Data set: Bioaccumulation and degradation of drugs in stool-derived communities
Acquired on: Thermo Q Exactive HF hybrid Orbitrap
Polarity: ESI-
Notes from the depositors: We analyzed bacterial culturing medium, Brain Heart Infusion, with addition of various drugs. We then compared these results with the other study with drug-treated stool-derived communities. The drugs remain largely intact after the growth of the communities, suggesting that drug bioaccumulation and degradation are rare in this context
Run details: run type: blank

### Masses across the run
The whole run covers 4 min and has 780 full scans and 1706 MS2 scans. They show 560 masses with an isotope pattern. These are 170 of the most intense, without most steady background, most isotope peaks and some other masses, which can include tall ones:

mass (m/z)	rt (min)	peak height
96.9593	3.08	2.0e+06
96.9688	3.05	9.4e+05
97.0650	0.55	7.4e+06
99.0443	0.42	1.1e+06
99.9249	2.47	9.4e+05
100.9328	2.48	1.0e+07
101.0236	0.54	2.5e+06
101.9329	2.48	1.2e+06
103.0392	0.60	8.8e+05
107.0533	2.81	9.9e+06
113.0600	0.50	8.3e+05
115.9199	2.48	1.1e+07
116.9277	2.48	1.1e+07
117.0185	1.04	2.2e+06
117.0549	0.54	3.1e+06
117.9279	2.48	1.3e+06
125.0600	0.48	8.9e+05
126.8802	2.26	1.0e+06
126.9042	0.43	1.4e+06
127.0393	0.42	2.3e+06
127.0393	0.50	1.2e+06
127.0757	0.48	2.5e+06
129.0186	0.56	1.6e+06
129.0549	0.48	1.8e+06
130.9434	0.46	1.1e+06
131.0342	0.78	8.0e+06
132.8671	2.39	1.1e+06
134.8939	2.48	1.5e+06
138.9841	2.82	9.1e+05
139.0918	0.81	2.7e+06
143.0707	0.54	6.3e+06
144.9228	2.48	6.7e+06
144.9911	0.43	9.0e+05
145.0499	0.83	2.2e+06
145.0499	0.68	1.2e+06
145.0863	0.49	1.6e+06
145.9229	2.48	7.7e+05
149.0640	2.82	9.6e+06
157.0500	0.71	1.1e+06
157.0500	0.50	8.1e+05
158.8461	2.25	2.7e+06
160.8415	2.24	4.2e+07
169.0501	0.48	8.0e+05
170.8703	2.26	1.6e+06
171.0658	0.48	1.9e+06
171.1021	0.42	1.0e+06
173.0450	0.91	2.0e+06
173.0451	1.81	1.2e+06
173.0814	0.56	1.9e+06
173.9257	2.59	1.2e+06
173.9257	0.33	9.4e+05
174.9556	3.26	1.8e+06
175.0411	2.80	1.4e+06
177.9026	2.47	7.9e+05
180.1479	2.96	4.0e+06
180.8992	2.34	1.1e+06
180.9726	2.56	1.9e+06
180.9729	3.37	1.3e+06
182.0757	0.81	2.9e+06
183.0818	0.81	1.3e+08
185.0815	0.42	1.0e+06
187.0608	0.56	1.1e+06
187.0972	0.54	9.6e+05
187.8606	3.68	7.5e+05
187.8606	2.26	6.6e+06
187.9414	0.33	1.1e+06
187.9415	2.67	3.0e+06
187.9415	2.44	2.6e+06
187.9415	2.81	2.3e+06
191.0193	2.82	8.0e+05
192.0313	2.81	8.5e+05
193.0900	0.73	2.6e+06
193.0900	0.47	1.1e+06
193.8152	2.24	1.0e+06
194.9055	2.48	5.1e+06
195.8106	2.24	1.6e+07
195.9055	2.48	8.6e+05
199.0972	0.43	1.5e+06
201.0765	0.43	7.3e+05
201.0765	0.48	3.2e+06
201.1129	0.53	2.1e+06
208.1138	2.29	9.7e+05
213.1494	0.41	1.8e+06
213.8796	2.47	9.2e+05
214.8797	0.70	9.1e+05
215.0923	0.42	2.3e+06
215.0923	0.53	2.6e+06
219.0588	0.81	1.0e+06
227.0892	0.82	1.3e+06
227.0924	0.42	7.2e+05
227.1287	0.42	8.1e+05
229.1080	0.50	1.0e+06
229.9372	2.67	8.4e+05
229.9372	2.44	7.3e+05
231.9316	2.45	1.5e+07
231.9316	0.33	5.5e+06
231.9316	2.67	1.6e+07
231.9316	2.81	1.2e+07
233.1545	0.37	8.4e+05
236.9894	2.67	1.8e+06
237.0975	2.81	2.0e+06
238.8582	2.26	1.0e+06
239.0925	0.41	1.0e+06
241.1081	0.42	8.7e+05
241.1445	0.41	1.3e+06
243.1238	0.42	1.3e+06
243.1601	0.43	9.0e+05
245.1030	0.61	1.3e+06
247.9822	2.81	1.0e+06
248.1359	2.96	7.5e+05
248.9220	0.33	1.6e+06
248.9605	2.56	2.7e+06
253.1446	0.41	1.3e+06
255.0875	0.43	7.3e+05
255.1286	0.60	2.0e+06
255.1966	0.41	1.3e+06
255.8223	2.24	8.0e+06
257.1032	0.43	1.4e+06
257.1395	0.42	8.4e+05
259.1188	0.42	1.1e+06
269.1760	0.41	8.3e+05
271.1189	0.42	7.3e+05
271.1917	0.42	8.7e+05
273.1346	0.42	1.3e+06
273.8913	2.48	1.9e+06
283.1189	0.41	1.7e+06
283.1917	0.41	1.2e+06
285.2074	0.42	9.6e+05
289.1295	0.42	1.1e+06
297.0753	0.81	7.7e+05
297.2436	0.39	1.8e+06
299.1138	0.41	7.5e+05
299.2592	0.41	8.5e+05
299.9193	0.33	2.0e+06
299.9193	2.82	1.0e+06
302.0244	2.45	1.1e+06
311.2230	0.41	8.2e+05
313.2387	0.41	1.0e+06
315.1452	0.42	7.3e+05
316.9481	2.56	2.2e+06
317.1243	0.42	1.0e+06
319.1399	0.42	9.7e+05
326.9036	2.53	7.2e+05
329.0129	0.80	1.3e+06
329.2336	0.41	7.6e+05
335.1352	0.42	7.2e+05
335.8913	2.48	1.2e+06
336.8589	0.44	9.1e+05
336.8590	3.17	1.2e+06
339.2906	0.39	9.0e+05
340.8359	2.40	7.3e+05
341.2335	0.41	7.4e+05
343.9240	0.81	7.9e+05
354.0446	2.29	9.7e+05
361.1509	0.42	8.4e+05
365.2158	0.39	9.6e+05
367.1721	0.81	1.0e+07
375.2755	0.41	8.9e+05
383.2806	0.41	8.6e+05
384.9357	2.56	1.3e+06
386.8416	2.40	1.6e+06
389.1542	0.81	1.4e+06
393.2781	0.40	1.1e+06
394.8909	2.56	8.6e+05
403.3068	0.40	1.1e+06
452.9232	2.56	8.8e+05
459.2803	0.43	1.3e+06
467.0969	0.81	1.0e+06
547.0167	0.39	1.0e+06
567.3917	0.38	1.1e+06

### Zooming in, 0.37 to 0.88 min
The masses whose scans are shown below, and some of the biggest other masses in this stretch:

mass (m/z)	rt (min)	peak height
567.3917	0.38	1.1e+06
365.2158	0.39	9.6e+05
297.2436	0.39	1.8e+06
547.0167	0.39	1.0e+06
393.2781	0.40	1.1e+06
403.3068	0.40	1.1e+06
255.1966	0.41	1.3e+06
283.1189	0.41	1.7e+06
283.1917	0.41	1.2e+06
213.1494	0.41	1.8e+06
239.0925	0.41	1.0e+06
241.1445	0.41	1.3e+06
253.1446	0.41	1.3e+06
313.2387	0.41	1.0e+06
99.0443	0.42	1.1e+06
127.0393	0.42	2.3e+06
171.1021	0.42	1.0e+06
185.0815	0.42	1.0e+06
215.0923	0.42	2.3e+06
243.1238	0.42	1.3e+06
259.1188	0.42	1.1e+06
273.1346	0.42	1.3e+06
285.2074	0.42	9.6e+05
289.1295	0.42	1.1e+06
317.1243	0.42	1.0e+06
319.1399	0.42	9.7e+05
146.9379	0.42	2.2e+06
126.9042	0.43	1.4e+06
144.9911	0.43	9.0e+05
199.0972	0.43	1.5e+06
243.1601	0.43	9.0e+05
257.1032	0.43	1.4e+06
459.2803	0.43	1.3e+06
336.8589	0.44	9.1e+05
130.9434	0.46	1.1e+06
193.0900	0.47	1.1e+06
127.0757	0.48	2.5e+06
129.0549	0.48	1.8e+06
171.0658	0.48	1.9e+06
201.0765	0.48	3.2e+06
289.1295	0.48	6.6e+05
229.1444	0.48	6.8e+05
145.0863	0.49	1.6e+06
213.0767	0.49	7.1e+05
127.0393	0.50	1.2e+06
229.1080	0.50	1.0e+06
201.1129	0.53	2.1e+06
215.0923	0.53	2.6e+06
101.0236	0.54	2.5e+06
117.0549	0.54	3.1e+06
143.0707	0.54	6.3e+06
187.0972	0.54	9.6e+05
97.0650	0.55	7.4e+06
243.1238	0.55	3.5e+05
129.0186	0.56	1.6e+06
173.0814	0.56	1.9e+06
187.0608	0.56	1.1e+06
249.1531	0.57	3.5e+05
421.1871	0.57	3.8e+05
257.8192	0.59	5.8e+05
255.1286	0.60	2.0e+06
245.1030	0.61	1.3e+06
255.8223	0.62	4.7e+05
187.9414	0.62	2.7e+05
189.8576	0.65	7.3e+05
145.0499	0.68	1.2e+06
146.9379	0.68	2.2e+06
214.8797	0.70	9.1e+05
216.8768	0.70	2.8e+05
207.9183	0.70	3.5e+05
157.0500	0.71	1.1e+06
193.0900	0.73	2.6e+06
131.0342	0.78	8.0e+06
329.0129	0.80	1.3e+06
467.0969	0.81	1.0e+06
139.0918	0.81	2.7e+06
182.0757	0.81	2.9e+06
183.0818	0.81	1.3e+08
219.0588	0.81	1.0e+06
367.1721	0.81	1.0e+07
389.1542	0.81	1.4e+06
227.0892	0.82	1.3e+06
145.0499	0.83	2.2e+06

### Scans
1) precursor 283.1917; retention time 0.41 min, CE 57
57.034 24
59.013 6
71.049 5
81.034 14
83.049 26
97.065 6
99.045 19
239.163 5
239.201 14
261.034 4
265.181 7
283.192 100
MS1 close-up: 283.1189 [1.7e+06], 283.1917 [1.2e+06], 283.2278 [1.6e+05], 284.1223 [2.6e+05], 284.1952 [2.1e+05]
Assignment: Best ion formula, uncertain: C16H27O4-. The call may need more than this one scan. The spectrum may be mixed.

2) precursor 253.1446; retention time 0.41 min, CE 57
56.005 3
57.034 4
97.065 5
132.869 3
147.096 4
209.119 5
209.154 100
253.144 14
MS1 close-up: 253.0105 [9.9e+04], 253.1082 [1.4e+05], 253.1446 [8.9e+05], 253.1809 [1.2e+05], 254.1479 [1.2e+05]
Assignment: [M-H]- of C14H22O4; best candidate, uncertain: C=C1C(=O)OC(CCCCCCCC)C1C(=O)O. Confidence 0.57.
Peak assignments:
209.119 = C12H17O3-
209.154 = C13H21O2-
253.144 = C14H21O4- precursor
Ranked candidates for C14H22O4 [M-H]-:
C=C1C(=O)OC(CCCCCCCC)C1C(=O)O 57%
2,11-dimethylidenedodecanedioic acid, C=C(CCCCCCCCC(=C)C(=O)O)C(=O)O 4%
none of these 39%

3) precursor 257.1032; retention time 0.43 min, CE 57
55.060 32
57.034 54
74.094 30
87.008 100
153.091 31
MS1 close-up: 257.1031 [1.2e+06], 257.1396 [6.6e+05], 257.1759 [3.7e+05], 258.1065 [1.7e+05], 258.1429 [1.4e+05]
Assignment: Best ion formula, uncertain: C12H17O6-. The spectrum may be mixed.

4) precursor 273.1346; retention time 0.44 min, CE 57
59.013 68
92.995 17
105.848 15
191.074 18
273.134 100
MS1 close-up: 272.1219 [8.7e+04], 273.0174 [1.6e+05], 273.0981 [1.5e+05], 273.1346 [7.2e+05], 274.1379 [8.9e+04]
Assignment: Best ion formula, uncertain: C13H21O6-.

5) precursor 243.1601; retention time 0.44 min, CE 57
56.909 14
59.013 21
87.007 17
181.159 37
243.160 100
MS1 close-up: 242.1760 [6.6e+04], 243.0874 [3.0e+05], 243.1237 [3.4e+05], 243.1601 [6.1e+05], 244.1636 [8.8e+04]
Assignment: Ion C13H23O4-, likely [M-H]- of C13H24O4; structure open. The spectrum may be mixed.

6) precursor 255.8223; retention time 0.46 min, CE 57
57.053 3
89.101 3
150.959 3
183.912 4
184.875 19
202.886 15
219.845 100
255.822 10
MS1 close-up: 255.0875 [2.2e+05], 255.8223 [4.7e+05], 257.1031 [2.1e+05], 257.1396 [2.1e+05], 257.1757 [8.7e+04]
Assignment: Likely inorganic or metal-containing ion. Confidence 0.80.

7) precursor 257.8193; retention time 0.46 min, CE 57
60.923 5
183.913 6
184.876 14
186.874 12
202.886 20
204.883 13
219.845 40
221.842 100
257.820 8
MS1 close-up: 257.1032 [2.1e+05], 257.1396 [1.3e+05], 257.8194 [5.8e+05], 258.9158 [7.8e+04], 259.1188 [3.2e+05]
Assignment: Likely inorganic or metal-containing ion. Confidence 0.80.

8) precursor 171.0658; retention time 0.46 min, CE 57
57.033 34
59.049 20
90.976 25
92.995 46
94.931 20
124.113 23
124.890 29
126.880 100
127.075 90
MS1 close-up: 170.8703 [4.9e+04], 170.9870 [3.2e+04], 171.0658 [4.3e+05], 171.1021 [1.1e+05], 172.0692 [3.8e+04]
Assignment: Ion formula C8H11O4-; adduct and structure open. This scan alone may not settle the call. Some main peaks are unassigned, so the spectrum may be mixed.

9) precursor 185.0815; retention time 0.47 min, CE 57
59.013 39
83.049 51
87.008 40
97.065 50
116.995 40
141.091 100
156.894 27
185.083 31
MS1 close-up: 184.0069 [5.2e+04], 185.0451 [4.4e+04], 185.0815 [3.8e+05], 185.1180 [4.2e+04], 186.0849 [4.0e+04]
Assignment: Best ion formula, uncertain: C9H13O4-.

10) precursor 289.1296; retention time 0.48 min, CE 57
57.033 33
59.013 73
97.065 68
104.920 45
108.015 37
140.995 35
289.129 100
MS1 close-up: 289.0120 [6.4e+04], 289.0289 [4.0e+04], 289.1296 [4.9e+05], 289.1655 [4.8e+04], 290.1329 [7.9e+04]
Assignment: Best ion formula, uncertain: C13H21O7-. This scan alone may not settle the call.

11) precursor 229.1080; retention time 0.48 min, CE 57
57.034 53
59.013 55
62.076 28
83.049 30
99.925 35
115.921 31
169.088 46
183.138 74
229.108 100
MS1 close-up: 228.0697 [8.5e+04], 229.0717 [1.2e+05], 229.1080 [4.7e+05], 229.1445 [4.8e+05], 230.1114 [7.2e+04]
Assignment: Ion formula C11H17O5-; adduct and structure open. This scan alone may not settle the call. The spectrum may be mixed.

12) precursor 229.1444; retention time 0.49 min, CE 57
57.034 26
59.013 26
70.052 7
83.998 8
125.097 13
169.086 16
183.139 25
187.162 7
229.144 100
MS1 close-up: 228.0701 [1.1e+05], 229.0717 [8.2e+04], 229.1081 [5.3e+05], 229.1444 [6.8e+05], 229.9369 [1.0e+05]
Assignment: Ion formula C12H21O4-; adduct and structure open. The spectrum may be mixed.

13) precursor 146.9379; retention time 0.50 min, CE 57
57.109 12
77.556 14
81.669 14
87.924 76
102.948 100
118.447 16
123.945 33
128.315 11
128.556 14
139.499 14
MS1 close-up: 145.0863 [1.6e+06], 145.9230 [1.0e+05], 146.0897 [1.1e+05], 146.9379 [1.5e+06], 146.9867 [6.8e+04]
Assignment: Probably not a sample metabolite as such: iron adduct ion, FeC2H3O4-. Confidence 0.96.

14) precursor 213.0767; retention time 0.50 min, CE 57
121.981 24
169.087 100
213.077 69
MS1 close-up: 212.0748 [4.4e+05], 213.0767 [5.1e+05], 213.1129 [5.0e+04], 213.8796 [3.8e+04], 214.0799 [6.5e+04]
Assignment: Ion formula C10H13O5-; adduct and structure open. This scan alone may not settle the call. Confidence 0.97.
Peak assignments:
169.087 = C9H13O3-
213.077 = C10H13O5- precursor

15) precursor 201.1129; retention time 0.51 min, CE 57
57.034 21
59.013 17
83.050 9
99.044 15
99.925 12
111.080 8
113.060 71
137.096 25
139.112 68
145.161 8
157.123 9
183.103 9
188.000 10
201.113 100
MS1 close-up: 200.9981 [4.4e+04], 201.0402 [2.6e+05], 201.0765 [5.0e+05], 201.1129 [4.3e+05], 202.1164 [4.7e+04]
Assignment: Best ion formula, uncertain: C10H17O4-. The spectrum may be mixed.

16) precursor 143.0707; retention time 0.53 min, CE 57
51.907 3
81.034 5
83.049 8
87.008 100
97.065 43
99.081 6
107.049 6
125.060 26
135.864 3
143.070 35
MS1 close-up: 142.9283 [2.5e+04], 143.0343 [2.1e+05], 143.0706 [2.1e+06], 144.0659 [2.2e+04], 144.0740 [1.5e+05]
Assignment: Mass differences fit H2O to 125.060, CH2O2 to 97.065, C4H8 to 87.008.

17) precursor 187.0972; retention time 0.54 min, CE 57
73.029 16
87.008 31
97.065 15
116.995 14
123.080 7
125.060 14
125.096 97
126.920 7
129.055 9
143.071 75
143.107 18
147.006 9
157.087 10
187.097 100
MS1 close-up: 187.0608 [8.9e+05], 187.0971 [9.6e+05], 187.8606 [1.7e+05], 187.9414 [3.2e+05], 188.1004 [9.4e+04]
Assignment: Ion formula C9H15O4-; adduct and structure open. This scan alone may not settle the call. The spectrum may be mixed.

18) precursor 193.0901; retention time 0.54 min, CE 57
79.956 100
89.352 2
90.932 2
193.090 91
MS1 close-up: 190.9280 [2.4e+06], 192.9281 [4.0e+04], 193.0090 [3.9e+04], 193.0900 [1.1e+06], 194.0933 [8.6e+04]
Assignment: Ion formula C8H17O3S-; adduct and structure open. This scan alone may not settle the call.

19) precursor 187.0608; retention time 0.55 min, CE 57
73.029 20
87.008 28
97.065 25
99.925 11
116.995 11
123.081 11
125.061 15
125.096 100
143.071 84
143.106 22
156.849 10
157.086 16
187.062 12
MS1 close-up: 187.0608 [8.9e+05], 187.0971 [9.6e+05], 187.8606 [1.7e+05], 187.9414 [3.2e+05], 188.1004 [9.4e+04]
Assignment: Ion formula C8H11O5-; adduct and structure open. Another ion of the same compound would help confirm this. The spectrum may be mixed.

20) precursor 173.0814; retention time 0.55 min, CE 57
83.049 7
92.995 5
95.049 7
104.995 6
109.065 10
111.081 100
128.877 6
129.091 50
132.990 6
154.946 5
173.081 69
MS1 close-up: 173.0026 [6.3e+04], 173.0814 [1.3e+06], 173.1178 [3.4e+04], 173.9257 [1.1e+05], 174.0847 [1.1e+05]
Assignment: Ion formula C8H13O4-; adduct and structure open. This scan alone may not settle the call.

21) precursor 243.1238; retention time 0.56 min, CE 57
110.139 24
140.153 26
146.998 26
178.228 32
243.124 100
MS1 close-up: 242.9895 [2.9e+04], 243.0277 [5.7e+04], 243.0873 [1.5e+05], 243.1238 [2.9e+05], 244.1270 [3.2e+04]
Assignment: Best ion formula, uncertain: C12H19O5-. This scan alone may not settle the call.

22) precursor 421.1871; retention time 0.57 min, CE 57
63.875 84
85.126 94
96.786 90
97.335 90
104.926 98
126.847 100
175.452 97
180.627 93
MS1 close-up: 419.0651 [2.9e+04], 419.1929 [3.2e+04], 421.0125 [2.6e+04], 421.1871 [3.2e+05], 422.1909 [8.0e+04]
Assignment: Best ion formula, uncertain: C22H29O8-. This scan alone may not settle the call. Some main peaks are unassigned, so the spectrum may be mixed.

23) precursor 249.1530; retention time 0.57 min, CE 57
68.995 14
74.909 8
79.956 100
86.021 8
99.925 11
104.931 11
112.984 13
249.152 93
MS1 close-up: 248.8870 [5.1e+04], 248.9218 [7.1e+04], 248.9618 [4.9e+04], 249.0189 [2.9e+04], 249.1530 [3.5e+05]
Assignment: Best ion formula, uncertain: C12H25O3S-.

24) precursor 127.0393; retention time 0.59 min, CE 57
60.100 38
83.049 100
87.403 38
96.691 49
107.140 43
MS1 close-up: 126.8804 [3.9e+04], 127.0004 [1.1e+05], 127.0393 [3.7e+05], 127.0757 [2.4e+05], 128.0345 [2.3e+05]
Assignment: Likely inorganic or metal-containing ion. This scan alone may not settle the call. Confidence 0.78. The spectrum may be mixed.

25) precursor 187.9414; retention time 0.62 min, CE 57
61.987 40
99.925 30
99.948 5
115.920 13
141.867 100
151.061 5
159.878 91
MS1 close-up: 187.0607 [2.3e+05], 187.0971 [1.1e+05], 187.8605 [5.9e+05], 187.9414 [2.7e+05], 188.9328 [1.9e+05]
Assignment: Likely inorganic or metal-containing ion. Confidence 0.80. The spectrum may be mixed.

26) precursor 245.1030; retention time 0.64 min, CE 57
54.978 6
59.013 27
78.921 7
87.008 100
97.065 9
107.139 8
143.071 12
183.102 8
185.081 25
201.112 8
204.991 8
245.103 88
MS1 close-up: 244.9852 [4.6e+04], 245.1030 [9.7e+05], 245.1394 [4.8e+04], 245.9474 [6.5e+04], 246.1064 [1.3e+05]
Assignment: Ion formula C11H17O6-; adduct and structure open. This scan alone may not settle the call.

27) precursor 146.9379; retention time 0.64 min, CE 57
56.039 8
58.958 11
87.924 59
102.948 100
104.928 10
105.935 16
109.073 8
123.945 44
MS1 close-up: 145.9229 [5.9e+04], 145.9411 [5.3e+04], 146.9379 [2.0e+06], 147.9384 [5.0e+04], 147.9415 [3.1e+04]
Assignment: Likely inorganic or metal-containing ion. Confidence 0.80.

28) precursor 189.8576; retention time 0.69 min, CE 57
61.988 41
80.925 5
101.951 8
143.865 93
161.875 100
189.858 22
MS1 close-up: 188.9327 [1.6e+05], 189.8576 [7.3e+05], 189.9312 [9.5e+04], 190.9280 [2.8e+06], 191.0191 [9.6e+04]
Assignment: Likely inorganic or metal-containing ion. This scan alone may not settle the call. Confidence 0.78.

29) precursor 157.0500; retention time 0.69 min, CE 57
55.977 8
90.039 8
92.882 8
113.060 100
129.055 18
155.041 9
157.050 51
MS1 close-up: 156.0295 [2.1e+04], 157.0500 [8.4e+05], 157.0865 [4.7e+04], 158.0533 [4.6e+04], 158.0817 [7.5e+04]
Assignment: Mass differences fit CO to 129.055, CO2 to 113.060.

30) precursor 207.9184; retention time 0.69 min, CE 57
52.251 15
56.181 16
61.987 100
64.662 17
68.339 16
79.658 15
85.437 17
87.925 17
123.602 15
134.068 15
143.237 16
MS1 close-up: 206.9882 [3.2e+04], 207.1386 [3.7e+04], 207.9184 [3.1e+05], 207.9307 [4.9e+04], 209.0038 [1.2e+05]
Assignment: Likely inorganic or metal-containing ion. This scan alone may not settle the call. Confidence 0.78.

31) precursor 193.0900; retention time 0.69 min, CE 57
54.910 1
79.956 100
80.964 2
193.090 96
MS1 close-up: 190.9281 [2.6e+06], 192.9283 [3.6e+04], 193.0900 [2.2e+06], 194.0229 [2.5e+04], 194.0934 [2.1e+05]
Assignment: Ion formula C8H17O3S-; adduct and structure open. This scan alone may not settle the call.

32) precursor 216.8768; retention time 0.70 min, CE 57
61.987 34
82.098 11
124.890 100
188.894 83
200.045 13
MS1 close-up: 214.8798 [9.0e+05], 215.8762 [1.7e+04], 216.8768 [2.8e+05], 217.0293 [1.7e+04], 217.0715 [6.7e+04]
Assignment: Likely inorganic or metal-containing ion. Confidence 0.80.

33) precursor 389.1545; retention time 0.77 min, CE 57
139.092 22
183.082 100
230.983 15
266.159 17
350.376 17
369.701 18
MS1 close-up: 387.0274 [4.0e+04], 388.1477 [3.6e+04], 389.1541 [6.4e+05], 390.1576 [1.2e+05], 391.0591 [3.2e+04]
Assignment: Ranked ion formulas (unconfirmed): C20H25N2O4S-, score 0.33; C28H21O2-, score 0.21.

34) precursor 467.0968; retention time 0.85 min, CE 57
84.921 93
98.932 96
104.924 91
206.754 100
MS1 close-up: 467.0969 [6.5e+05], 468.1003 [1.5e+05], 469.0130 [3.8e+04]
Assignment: Likely inorganic or metal-containing ion. Confidence 0.65.

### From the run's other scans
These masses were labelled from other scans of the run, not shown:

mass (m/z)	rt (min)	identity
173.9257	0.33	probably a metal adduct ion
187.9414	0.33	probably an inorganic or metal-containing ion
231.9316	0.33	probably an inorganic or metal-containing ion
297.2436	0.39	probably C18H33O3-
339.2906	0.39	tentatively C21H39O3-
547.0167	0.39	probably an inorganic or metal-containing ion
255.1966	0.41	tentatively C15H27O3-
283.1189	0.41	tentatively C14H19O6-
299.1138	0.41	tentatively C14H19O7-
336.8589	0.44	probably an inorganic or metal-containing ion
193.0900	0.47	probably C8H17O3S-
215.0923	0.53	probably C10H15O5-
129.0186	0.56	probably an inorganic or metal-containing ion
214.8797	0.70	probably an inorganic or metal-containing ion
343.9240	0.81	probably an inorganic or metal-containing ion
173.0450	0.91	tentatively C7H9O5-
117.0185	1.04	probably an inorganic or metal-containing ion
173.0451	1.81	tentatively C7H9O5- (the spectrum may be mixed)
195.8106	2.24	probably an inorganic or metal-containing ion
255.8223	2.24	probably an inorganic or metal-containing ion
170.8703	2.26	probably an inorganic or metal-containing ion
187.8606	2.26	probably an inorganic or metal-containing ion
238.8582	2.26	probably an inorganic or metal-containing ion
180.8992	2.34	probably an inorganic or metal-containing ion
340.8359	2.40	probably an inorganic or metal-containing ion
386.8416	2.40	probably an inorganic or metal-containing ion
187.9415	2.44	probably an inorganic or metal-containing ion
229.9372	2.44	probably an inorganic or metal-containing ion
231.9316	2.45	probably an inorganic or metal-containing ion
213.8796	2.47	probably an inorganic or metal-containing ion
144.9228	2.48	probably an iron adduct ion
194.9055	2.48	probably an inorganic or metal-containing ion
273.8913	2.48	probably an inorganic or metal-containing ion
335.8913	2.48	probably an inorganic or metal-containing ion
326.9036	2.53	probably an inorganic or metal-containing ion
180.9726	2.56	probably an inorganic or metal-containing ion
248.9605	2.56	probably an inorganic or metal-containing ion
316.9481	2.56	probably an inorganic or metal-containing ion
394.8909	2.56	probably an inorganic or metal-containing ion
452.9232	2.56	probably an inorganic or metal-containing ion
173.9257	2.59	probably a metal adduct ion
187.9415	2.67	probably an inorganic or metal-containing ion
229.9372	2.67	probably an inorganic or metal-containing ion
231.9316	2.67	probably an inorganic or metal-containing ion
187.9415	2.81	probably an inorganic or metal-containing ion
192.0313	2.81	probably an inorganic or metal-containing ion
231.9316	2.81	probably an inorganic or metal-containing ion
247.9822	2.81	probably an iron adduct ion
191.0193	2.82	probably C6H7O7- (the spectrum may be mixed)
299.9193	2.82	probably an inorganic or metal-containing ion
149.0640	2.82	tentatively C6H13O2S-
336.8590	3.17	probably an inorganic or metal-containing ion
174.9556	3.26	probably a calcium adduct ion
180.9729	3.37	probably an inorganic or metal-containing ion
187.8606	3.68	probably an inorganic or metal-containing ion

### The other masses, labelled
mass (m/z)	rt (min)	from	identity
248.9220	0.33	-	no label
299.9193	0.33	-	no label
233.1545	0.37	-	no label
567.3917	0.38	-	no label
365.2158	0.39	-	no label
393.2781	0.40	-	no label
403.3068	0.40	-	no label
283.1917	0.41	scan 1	tentatively C16H27O4- (the spectrum may be mixed)
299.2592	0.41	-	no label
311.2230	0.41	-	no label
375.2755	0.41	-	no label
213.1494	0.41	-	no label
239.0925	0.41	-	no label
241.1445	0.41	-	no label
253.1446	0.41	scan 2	tentatively C=C1C(=O)OC(CCCCCCCC)C1C(=O)O, C14H22O4 [M-H]-
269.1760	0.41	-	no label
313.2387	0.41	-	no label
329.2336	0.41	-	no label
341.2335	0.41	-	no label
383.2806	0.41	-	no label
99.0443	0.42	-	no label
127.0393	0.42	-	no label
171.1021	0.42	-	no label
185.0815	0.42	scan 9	tentatively C9H13O4-
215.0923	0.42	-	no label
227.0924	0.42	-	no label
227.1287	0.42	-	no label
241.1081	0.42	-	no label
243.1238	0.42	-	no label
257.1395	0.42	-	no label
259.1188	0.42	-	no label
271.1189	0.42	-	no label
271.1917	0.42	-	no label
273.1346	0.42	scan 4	tentatively C13H21O6-
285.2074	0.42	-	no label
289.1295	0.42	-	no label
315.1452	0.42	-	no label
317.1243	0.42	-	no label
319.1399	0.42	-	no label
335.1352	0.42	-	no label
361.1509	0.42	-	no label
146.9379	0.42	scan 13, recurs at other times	probably an iron adduct ion (perhaps background, or a peak's tail)
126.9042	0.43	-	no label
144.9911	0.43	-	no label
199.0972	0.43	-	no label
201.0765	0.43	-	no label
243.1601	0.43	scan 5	probably C13H24O4 [M-H]- (the spectrum may be mixed)
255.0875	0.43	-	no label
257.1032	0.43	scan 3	tentatively C12H17O6- (the spectrum may be mixed)
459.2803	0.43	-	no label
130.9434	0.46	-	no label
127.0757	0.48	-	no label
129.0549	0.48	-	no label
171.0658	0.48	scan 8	probably C8H11O4- (the spectrum may be mixed)
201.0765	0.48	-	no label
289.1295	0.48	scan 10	tentatively C13H21O7-
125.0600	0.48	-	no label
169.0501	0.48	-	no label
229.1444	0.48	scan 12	probably C12H21O4- (the spectrum may be mixed)
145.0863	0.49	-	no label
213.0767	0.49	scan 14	probably C10H13O5-
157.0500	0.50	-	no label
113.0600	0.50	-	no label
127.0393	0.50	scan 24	probably an inorganic or metal-containing ion
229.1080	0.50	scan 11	probably C11H17O5- (the spectrum may be mixed)
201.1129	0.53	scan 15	tentatively C10H17O4- (the spectrum may be mixed)
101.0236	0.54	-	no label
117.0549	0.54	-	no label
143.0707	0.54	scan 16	no label
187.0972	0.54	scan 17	probably C9H15O4- (the spectrum may be mixed)
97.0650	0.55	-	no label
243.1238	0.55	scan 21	tentatively C12H19O5-
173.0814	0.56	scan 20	probably C8H13O4-
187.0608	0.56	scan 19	probably C8H11O5- (the spectrum may be mixed)
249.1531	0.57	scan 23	tentatively C12H25O3S-
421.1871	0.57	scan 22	tentatively C22H29O8- (the spectrum may be mixed)
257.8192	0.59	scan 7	probably an inorganic or metal-containing ion
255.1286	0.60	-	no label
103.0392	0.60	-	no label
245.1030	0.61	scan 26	probably C11H17O6-
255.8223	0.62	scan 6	probably an inorganic or metal-containing ion
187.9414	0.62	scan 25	probably an inorganic or metal-containing ion
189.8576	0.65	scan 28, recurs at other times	probably an inorganic or metal-containing ion (perhaps background, or a peak's tail)
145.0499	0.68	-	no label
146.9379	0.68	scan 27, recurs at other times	probably an inorganic or metal-containing ion (perhaps background, or a peak's tail)
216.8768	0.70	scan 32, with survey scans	probably an isotope peak of 214.8797
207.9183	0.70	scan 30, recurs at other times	probably an inorganic or metal-containing ion (perhaps background, or a peak's tail)
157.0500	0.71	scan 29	no label
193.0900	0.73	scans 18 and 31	probably C8H17O3S-
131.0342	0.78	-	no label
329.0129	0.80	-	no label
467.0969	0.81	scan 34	probably an inorganic or metal-containing ion
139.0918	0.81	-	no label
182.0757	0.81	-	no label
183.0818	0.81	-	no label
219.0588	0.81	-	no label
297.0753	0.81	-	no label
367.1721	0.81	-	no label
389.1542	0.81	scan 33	no label
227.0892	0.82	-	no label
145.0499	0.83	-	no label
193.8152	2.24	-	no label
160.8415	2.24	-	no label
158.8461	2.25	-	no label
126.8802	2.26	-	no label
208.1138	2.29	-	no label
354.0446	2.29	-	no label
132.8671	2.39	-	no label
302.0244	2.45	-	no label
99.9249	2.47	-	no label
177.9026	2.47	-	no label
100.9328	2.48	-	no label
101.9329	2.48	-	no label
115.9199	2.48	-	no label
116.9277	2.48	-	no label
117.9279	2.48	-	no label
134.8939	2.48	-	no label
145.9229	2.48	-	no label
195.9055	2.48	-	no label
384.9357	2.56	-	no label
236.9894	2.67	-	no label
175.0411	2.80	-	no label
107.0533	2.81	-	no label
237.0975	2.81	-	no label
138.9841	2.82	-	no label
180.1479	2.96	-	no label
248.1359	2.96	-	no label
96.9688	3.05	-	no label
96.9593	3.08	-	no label